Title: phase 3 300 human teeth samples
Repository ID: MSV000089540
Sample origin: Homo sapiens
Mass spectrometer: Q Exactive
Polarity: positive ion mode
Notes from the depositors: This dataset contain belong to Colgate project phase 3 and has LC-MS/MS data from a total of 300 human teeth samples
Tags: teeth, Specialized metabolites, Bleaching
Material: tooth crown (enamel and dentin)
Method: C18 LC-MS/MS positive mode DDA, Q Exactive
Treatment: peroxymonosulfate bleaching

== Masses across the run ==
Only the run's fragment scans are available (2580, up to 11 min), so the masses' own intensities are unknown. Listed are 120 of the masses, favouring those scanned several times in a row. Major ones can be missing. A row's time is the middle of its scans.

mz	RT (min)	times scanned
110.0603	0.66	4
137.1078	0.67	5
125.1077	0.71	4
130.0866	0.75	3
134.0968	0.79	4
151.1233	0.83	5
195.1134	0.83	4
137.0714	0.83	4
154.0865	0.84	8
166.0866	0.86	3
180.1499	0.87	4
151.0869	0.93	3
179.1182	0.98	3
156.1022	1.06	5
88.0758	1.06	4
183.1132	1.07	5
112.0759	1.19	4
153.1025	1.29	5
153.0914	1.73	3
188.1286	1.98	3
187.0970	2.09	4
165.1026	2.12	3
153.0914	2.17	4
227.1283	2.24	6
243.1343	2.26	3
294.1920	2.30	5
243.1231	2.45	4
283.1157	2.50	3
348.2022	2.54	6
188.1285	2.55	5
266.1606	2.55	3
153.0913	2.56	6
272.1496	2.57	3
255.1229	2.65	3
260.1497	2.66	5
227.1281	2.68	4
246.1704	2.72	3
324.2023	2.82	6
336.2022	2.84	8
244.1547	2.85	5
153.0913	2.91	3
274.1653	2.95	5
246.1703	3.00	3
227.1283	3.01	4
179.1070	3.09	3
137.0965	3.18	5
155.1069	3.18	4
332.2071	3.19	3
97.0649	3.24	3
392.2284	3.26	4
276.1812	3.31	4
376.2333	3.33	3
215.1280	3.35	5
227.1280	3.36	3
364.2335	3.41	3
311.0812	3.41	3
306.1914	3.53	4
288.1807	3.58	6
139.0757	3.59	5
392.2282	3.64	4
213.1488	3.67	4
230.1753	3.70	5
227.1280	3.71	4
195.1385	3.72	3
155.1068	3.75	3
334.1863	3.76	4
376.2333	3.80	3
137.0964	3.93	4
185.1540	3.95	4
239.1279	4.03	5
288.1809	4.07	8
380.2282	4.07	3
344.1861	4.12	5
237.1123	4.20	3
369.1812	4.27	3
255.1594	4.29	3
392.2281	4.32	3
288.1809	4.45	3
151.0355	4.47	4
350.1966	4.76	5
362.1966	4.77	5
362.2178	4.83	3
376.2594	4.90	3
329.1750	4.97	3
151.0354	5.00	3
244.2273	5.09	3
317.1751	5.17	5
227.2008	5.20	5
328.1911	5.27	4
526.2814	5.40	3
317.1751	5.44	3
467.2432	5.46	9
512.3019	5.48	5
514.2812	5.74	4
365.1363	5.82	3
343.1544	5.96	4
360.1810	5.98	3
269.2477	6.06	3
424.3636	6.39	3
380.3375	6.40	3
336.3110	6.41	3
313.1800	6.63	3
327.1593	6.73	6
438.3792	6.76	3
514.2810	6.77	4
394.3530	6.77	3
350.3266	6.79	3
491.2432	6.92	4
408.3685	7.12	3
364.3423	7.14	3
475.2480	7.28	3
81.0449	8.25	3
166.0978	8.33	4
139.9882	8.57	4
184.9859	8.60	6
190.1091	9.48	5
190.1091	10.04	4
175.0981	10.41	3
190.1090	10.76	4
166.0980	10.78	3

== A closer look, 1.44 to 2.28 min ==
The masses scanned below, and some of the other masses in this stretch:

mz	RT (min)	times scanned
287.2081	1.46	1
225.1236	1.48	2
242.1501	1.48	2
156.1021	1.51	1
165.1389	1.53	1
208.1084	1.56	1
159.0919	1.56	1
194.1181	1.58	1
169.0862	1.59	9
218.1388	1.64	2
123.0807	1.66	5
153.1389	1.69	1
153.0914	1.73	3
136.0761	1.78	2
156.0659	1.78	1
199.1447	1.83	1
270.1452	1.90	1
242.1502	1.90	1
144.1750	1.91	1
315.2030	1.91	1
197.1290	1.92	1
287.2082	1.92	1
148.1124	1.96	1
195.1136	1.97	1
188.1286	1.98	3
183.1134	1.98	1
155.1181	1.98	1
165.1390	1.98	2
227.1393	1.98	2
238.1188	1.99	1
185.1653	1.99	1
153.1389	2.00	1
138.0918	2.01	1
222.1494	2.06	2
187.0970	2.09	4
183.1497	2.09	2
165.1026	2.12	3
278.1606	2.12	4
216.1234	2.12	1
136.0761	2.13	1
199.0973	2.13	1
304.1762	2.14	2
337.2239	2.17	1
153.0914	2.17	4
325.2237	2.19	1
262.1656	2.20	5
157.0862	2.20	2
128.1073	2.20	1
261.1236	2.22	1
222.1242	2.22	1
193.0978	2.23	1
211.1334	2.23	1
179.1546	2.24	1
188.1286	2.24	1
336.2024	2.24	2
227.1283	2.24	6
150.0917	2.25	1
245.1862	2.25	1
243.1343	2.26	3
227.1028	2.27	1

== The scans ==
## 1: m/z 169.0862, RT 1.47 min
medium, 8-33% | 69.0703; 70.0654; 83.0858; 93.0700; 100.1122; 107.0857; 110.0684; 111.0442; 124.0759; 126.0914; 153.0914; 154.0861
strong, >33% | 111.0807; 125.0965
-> Neutral losses: CO2 to 125.0965, C3H2O3 to 83.0858. Low-mass fragments fit 125.0965 C8H13O+, 124.0759 C7H10NO+, 111.0807 C7H11O+, 111.0442 C6H7O2+, 107.0857 C8H11+, 93.0700 C7H9+, 83.0858 C6H11+, 69.0703 C5H9+.

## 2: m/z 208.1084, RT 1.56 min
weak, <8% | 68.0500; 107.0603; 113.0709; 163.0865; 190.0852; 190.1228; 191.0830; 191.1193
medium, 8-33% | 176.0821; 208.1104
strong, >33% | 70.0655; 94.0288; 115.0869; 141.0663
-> The ion is C10H14N3O2+. Class: Carboxylic acids and derivatives.
Fragment ions:
- 68.0500: C4H6N+
- 70.0655: C4H8N+
- 94.0288: C5H4NO+
- 107.0603: C6H7N2+
- 113.0709: C5H9N2O+
- 115.0869: C5H11N2O+
- 141.0663: C6H9N2O2+
- 163.0865: C9H11N2O+
- 176.0821: C9H10N3O+
- 208.1104: C10H14N3O2+ precursor

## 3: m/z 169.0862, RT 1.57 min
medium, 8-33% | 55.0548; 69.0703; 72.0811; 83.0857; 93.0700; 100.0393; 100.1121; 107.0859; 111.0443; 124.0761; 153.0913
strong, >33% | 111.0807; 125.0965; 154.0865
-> Neutral losses: CO2 to 125.0965, C3H2O3 to 83.0857. Low-mass fragments fit 125.0965 C8H13O+, 124.0761 C7H10NO+, 111.0807 C7H11O+, 111.0443 C6H7O2+, 107.0859 C8H11+, 100.0393 C4H6NO2+, 93.0700 C7H9+, 83.0857 C6H11+, 69.0703 C5H9+, 55.0548 C4H7+.

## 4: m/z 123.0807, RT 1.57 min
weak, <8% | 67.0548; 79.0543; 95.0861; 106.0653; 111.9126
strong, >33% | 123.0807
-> Likely formula C8H10O ([M+H]+, ion C8H11O+).
Fragment ions:
- 67.0548: C5H7+
- 79.0543: C6H7+
- 95.0861: C7H11+

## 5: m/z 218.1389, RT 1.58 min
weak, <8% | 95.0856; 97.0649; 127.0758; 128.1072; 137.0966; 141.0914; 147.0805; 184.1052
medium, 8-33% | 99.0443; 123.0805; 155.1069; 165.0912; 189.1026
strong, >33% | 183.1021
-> Likely formula C10H16O4 ([M+NH4]+, ion C10H20NO4+).
Fragment ions:
- 95.0856: C7H11+
- 97.0649: C6H9O+
- 99.0443: C5H7O2+
- 127.0758: C7H11O2+
- 137.0966: C9H13O+
- 141.0914: C8H13O2+
- 147.0805: C10H11O+
- 155.1069: C9H15O2+
- 165.0912: C10H13O2+
- 183.1021: C10H15O3+
Chance of each structure for C10H16O4 [M+NH4]+:
- 0.17 6,9-dioxo-decanoic acid, CC(=O)CCC(=O)CCCCC(=O)O
- 0.83 not listed

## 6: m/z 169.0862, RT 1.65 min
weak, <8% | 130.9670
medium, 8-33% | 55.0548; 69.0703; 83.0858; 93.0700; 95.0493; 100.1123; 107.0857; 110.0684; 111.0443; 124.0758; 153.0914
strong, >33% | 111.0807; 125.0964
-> The ion is C9H13O3+.
Fragment ions:
- 55.0548: C4H7+
- 69.0703: C5H9+
- 83.0858: C6H11+
- 93.0700: C7H9+
- 95.0493: C6H7O+
- 107.0857: C8H11+
- 111.0443: C6H7O2+
- 111.0807: C7H11O+
- 125.0964: C8H13O+

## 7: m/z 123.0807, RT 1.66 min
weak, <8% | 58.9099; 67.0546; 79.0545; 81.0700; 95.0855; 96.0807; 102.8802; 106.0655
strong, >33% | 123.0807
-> Likely formula C8H10O ([M+H]+, ion C8H11O+).
Fragment ions:
- 67.0546: C5H7+
- 79.0545: C6H7+
- 81.0700: C6H9+
- 95.0855: C7H11+

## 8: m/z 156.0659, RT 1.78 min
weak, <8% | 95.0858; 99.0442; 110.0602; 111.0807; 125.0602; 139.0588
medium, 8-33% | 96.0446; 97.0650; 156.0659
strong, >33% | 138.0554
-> Likely formula C7H9NO3 ([M+H]+, ion C7H10NO3+).
Fragment ions:
- 96.0446: C5H6NO+
- 97.0650: C6H9O+
- 99.0442: C5H7O2+
- 110.0602: C6H8NO+
- 138.0554: C7H8NO2+
- 156.0659: C7H10NO3+ precursor
Chance of each structure for C7H9NO3 [M+H]+:
- 0.21 3-(5-oxo-1,2-dihydropyrrol-4-yl)propanoic acid, O=C(O)CCC1=CCNC1=O
- 0.05 3-(5-methyl-1,3-oxazol-4-yl)propanoic acid, Cc1ocnc1CCC(=O)O
- 0.74 not listed

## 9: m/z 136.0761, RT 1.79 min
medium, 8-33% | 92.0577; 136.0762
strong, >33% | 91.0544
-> The ion is C8H10NO+.
Fragment ions:
- 91.0544: C7H7+
- 136.0762: C8H10NO+ precursor

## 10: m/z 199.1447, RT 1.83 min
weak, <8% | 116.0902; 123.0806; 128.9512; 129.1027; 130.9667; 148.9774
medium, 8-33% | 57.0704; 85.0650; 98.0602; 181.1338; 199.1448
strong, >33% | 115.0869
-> The ion is C10H19N2O2+.
Fragment ions:
- 57.0704: C4H9+
- 85.0650: C5H9O+
- 98.0602: C5H8NO+
- 115.0869: C5H11N2O+
- 129.1027: C6H13N2O+
- 181.1338: C10H17N2O+
- 199.1448: C10H19N2O2+ precursor

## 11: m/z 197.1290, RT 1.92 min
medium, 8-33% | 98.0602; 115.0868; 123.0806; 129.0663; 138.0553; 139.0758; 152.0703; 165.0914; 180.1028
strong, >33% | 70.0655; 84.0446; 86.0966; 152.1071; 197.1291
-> The ion is C10H17N2O2+.
Fragment ions:
- 70.0655: C4H8N+
- 84.0446: C4H6NO+
- 86.0966: C5H12N+
- 98.0602: C5H8NO+
- 115.0868: C5H11N2O+
- 129.0663: C5H9N2O2+
- 138.0553: C7H8NO2+
- 139.0758: C8H11O2+
- 152.0703: C8H10NO2+
- 152.1071: C9H14NO+
- 180.1028: C10H14NO2+
- 197.1291: C10H17N2O2+ precursor

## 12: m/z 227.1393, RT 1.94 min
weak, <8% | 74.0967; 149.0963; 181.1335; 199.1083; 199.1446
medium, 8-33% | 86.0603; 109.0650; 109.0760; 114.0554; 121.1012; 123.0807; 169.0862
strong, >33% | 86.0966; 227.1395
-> Likely formula C11H18N2O3 ([M+H]+, ion C11H19N2O3+). Class: Carboxylic acids and derivatives.
Fragment ions:
- 74.0967: C4H12N+
- 86.0603: C4H8NO+
- 86.0966: C5H12N+
- 109.0650: C7H9O+
- 109.0760: C6H9N2+
- 114.0554: C5H8NO2+
- 121.1012: C9H13+
- 149.0963: C10H13O+
- 169.0862: C9H13O3+
- 181.1335: C10H17N2O+
- 199.1083: C9H15N2O3+
- 199.1446: C10H19N2O2+
- 227.1395: C11H19N2O3+ precursor
Chance of each structure for C11H18N2O3 [M+H]+:
- 0.26 CC(C)CC1NC(=O)C2C(O)CCN2C1=O
- 0.15 cyclo(L-Leu-L-4-Hyp), CC(C)CC1NC(=O)C2CC(O)CN2C1=O
- 0.06 CCC(C)C1NC(=O)C2CC(O)CN2C1=O
- 0.05 CCC(C)C1NC(=O)C2C(O)CCN2C1=O
- 0.05 CC(C)CC1N=C(O)C2CCC(O)N2C1=O
- 0.43 not listed

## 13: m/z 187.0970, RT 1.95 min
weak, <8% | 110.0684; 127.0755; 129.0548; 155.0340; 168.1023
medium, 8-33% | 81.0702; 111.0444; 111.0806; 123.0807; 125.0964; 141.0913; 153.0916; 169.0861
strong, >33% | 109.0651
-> The ion is C9H15O4+.
Fragment ions:
- 81.0702: C6H9+
- 109.0651: C7H9O+
- 111.0444: C6H7O2+
- 111.0806: C7H11O+
- 125.0964: C8H13O+
- 127.0755: C7H11O2+
- 129.0548: C6H9O3+
- 141.0913: C8H13O2+
- 169.0861: C9H13O3+

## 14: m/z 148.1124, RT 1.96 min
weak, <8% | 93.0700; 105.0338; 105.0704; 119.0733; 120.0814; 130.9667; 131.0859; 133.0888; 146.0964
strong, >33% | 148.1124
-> The ion is C10H14N+.
Fragment ions:
- 93.0700: C7H9+
- 105.0704: C8H9+
- 119.0733: C8H9N+•
- 120.0814: C8H10N+
- 131.0859: C10H11+
- 148.1124: C10H14N+ precursor

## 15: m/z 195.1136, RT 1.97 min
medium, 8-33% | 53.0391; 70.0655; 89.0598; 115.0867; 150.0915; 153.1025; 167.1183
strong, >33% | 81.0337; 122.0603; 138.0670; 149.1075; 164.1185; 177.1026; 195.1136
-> Likely formula C10H14N2O2 ([M+H]+, ion C10H15N2O2+).
Fragment ions:
- 53.0391: C4H5+
- 70.0655: C4H8N+
- 81.0337: C5H5O+
- 115.0867: C5H11N2O+
- 122.0603: C7H8NO+
- 138.0670: C8H10O2+•
- 149.1075: C9H13N2+
- 150.0915: C9H12NO+
- 153.1025: C8H13N2O+
- 167.1183: C9H15N2O+
- 177.1026: C10H13N2O+
- 195.1136: C10H15N2O2+ precursor

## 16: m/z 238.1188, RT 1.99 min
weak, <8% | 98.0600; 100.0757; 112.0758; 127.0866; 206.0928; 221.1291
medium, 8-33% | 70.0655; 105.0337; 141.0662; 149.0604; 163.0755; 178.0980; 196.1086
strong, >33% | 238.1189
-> The ion is C11H16N3O3+.
Fragment ions:
- 70.0655: C4H8N+
- 98.0600: C5H8NO+
- 100.0757: C5H10NO+
- 105.0337: C7H5O+
- 112.0758: C6H10NO+
- 127.0866: C6H11N2O+
- 141.0662: C6H9N2O2+
- 149.0604: C9H9O2+
- 163.0755: C10H11O2+
- 178.0980: C9H12N3O+
- 196.1086: C9H14N3O2+
- 206.0928: C10H12N3O2+
- 238.1189: C11H16N3O3+ precursor

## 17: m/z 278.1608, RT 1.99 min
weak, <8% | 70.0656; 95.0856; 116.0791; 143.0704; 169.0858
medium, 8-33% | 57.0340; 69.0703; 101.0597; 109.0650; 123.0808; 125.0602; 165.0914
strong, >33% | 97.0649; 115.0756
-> Likely formula C12H20O6 ([M+NH4]+, ion C12H24NO6+).
Fragment ions:
- 57.0340: C3H5O+
- 69.0703: C5H9+
- 95.0856: C7H11+
- 97.0649: C6H9O+
- 101.0597: C5H9O2+
- 109.0650: C7H9O+
- 115.0756: C6H11O2+
- 125.0602: C7H9O2+
- 143.0704: C7H11O3+
- 165.0914: C10H13O2+
- 169.0858: C9H13O3+

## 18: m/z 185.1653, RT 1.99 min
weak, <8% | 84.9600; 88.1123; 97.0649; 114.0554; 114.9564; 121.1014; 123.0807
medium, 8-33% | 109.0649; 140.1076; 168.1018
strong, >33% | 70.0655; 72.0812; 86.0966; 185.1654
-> The ion is C10H21N2O+. Class: Carboxylic acids and derivatives.
Fragment ions:
- 70.0655: C4H8N+
- 72.0812: C4H10N+
- 86.0966: C5H12N+
- 97.0649: C6H9O+
- 140.1076: C8H14NO+
- 185.1654: C10H21N2O+ precursor

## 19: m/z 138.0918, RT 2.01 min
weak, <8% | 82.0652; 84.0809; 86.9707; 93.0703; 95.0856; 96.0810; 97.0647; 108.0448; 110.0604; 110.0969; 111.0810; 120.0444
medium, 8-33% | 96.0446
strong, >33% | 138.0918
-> The ion is C8H12NO+.
Fragment ions:
- 82.0652: C5H8N+
- 84.0809: C5H10N+
- 93.0703: C7H9+
- 95.0856: C7H11+
- 96.0446: C5H6NO+
- 96.0810: C6H10N+
- 97.0647: C6H9O+
- 108.0448: C6H6NO+
- 110.0604: C6H8NO+
- 110.0969: C7H12N+
- 111.0810: C7H11O+
- 138.0918: C8H12NO+ precursor

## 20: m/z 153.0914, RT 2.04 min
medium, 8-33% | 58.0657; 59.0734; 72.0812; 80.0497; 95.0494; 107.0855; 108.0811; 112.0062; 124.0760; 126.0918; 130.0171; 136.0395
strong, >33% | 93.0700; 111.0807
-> The ion is C9H13O2+.
Fragment ions:
- 93.0700: C7H9+
- 95.0494: C6H7O+
- 107.0855: C8H11+
- 111.0807: C7H11O+

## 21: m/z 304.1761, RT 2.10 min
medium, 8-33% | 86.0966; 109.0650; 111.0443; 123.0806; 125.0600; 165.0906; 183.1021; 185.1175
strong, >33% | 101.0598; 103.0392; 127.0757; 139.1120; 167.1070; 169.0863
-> Likely formula C14H22O6 ([M+NH4]+, ion C14H26NO6+).
Fragment ions:
- 101.0598: C5H9O2+
- 103.0392: C4H7O3+
- 109.0650: C7H9O+
- 111.0443: C6H7O2+
- 125.0600: C7H9O2+
- 127.0757: C7H11O2+
- 139.1120: C9H15O+
- 165.0906: C10H13O2+
- 167.1070: C10H15O2+
- 169.0863: C9H13O3+
- 183.1021: C10H15O3+
- 185.1175: C10H17O3+

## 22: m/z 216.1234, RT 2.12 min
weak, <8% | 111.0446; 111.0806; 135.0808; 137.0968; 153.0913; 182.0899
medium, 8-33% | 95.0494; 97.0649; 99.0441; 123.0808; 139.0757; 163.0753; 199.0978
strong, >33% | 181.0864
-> Likely formula C10H14O4 ([M+NH4]+, ion C10H18NO4+).
Fragment ions:
- 95.0494: C6H7O+
- 97.0649: C6H9O+
- 99.0441: C5H7O2+
- 111.0446: C6H7O2+
- 111.0806: C7H11O+
- 135.0808: C9H11O+
- 139.0757: C8H11O2+
- 153.0913: C9H13O2+
- 163.0753: C10H11O2+
- 181.0864: C10H13O3+
- 199.0978: C10H15O4+
Chance of each structure for C10H14O4 [M+NH4]+:
- 0.15 1-(2-methyl-5-oxooxolan-2-yl)pentane-1,4-dione, CC(=O)CCC(=O)C1(C)CCC(=O)O1
- 0.03 5-methyl-5-[(5-oxooxolan-2-yl)methyl]oxolan-2-one, CC1(CC2CCC(=O)O2)CCC(=O)O1
- 0.82 not listed

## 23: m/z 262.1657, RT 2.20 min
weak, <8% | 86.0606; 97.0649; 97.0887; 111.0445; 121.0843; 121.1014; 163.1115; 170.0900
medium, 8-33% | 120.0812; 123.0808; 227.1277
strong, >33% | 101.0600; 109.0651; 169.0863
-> Likely formula C12H20O5 ([M+NH4]+, ion C12H24NO5+).
Fragment ions:
- 97.0649: C6H9O+
- 101.0600: C5H9O2+
- 109.0651: C7H9O+
- 111.0445: C6H7O2+
- 121.1014: C9H13+
- 163.1115: C11H15O+
- 169.0863: C9H13O3+
- 227.1277: C12H19O4+

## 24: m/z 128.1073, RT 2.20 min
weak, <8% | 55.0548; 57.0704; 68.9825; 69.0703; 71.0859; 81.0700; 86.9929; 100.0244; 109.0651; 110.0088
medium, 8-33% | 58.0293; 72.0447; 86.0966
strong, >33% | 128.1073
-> The ion is C7H14NO+.
Fragment ions:
- 55.0548: C4H7+
- 57.0704: C4H9+
- 58.0293: C2H4NO+
- 69.0703: C5H9+
- 71.0859: C5H11+
- 72.0447: C3H6NO+
- 81.0700: C6H9+
- 86.0966: C5H12N+
- 128.1073: C7H14NO+ precursor

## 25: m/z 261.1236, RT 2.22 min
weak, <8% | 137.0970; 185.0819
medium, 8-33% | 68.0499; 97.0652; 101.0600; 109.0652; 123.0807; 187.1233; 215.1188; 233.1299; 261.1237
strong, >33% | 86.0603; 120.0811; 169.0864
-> The ion is C14H17N2O3+. Class: Carboxylic acids and derivatives.
Fragment ions:
- 68.0499: C4H6N+
- 86.0603: C4H8NO+
- 97.0652: C6H9O+
- 101.0600: C5H9O2+
- 109.0652: C7H9O+
- 120.0811: C8H10N+
- 137.0970: C9H13O+
- 169.0864: C9H13O3+
- 187.1233: C12H15N2+
- 215.1188: C13H15N2O+
- 233.1299: C13H17N2O2+
- 261.1237: C14H17N2O3+ precursor

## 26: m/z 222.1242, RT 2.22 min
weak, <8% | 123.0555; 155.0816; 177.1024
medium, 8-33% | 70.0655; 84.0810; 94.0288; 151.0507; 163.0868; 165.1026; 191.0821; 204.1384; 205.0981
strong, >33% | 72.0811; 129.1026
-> Likely formula C11H15N3O2 ([M+H]+, ion C11H16N3O2+). Class: Carboxylic acids and derivatives.
Fragment ions:
- 70.0655: C4H8N+
- 72.0811: C4H10N+
- 84.0810: C5H10N+
- 94.0288: C5H4NO+
- 123.0555: C6H7N2O+
- 129.1026: C6H13N2O+
- 151.0507: C7H7N2O2+
- 155.0816: C7H11N2O2+
- 163.0868: C9H11N2O+
- 165.1026: C9H13N2O+
- 177.1024: C10H13N2O+
- 191.0821: C10H11N2O2+
- 205.0981: C11H13N2O2+

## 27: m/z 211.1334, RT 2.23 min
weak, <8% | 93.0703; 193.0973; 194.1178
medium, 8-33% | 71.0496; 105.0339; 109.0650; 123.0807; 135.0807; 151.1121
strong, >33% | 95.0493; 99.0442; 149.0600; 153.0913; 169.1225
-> The ion is C12H19O3+.
Fragment ions:
- 71.0496: C4H7O+
- 93.0703: C7H9+
- 95.0493: C6H7O+
- 99.0442: C5H7O2+
- 105.0339: C7H5O+
- 109.0650: C7H9O+
- 135.0807: C9H11O+
- 149.0600: C9H9O2+
- 151.1121: C10H15O+
- 153.0913: C9H13O2+
- 169.1225: C10H17O2+

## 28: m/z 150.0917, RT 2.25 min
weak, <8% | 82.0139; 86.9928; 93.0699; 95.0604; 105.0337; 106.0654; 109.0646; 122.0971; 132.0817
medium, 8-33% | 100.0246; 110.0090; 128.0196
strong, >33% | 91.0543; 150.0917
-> The ion is C9H12NO+. Class: Benzene and substituted derivatives.
Fragment ions:
- 91.0543: C7H7+
- 93.0699: C7H9+
- 105.0337: C7H5O+
- 106.0654: C7H8N+
- 132.0817: C9H10N+
- 150.0917: C9H12NO+ precursor

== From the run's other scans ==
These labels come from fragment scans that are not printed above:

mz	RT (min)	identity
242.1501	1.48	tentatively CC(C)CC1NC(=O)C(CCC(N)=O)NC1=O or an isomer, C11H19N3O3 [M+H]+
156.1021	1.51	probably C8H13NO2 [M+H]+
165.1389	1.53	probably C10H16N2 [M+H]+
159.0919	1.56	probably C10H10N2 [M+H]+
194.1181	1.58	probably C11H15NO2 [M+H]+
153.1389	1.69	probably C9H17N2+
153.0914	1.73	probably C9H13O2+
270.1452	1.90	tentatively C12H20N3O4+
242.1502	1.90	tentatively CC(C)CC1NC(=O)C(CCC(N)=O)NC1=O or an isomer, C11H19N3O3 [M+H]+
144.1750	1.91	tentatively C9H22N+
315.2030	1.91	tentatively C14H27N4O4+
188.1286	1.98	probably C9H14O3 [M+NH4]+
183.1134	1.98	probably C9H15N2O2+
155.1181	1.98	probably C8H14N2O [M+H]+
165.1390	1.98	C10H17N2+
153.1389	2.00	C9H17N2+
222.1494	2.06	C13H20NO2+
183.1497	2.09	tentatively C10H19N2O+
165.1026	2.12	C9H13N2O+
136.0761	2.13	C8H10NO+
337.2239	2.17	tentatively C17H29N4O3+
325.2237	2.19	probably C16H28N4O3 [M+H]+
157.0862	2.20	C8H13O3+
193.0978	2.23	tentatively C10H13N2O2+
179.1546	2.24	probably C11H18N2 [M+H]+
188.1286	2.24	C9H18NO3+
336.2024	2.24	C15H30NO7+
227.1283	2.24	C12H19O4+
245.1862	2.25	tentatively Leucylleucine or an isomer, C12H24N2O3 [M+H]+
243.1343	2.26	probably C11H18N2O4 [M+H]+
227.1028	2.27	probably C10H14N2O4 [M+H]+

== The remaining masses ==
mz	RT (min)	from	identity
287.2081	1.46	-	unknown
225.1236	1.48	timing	probably [M+H-NH3]+ of the molecule that gives 242.1501 (tentatively CC(C)CC1NC(=O)C(CCC(N)=O)NC1=O or an isomer)
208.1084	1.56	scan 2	C10H14N3O2+
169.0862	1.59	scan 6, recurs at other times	C9H13O3+ (perhaps background, or a peak's tail)
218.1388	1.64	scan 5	probably C10H16O4 [M+NH4]+
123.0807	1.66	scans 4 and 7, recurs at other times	probably C8H10O [M+H]+ (perhaps background, or a peak's tail)
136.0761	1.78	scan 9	C8H10NO+
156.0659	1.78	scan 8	probably C7H9NO3 [M+H]+
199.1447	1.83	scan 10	C10H19N2O2+
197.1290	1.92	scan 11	C10H17N2O2+
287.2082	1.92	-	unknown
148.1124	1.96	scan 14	C10H14N+
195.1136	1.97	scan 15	probably C10H14N2O2 [M+H]+
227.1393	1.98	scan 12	probably C11H18N2O3 [M+H]+
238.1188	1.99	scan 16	C11H16N3O3+
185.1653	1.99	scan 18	C10H21N2O+
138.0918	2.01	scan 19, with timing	probably [M+H-NH3]+ of the molecule that gives 155.1181 (C8H14N2O)
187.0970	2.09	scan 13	C9H15O4+
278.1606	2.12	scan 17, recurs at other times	probably C12H20O6 [M+NH4]+ (perhaps background, or a peak's tail)
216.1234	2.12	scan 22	probably C10H14O4 [M+NH4]+
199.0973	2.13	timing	probably [M+H]+ of the molecule that gives 216.1234 (C10H14O4)
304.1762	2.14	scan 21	probably C14H22O6 [M+NH4]+
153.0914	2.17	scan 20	C9H13O2+
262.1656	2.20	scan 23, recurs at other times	probably C12H20O5 [M+NH4]+ (perhaps background, or a peak's tail)
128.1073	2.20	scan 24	C7H14NO+
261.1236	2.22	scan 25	C14H17N2O3+
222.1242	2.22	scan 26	probably C11H15N3O2 [M+H]+
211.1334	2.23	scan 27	C12H19O3+
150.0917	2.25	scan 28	C9H12NO+

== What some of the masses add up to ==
- At 1.48 min, 2 masses probably come from one molecule, tentatively CC(C)CC1NC(=O)C(CCC(N)=O)NC1=O or an isomer (C11H19N3O3): 242.1501 [M+H]+ and 225.1236 [M+H-NH3]+.
- At 1.98 min, 2 masses probably come from one molecule, C8H14N2O: 155.1181 [M+H]+ and 138.0918 [M+H-NH3]+.
- At 2.12 min, 2 masses probably come from one molecule, C10H14O4: 216.1234 [M+NH4]+ and 199.0973 [M+H]+.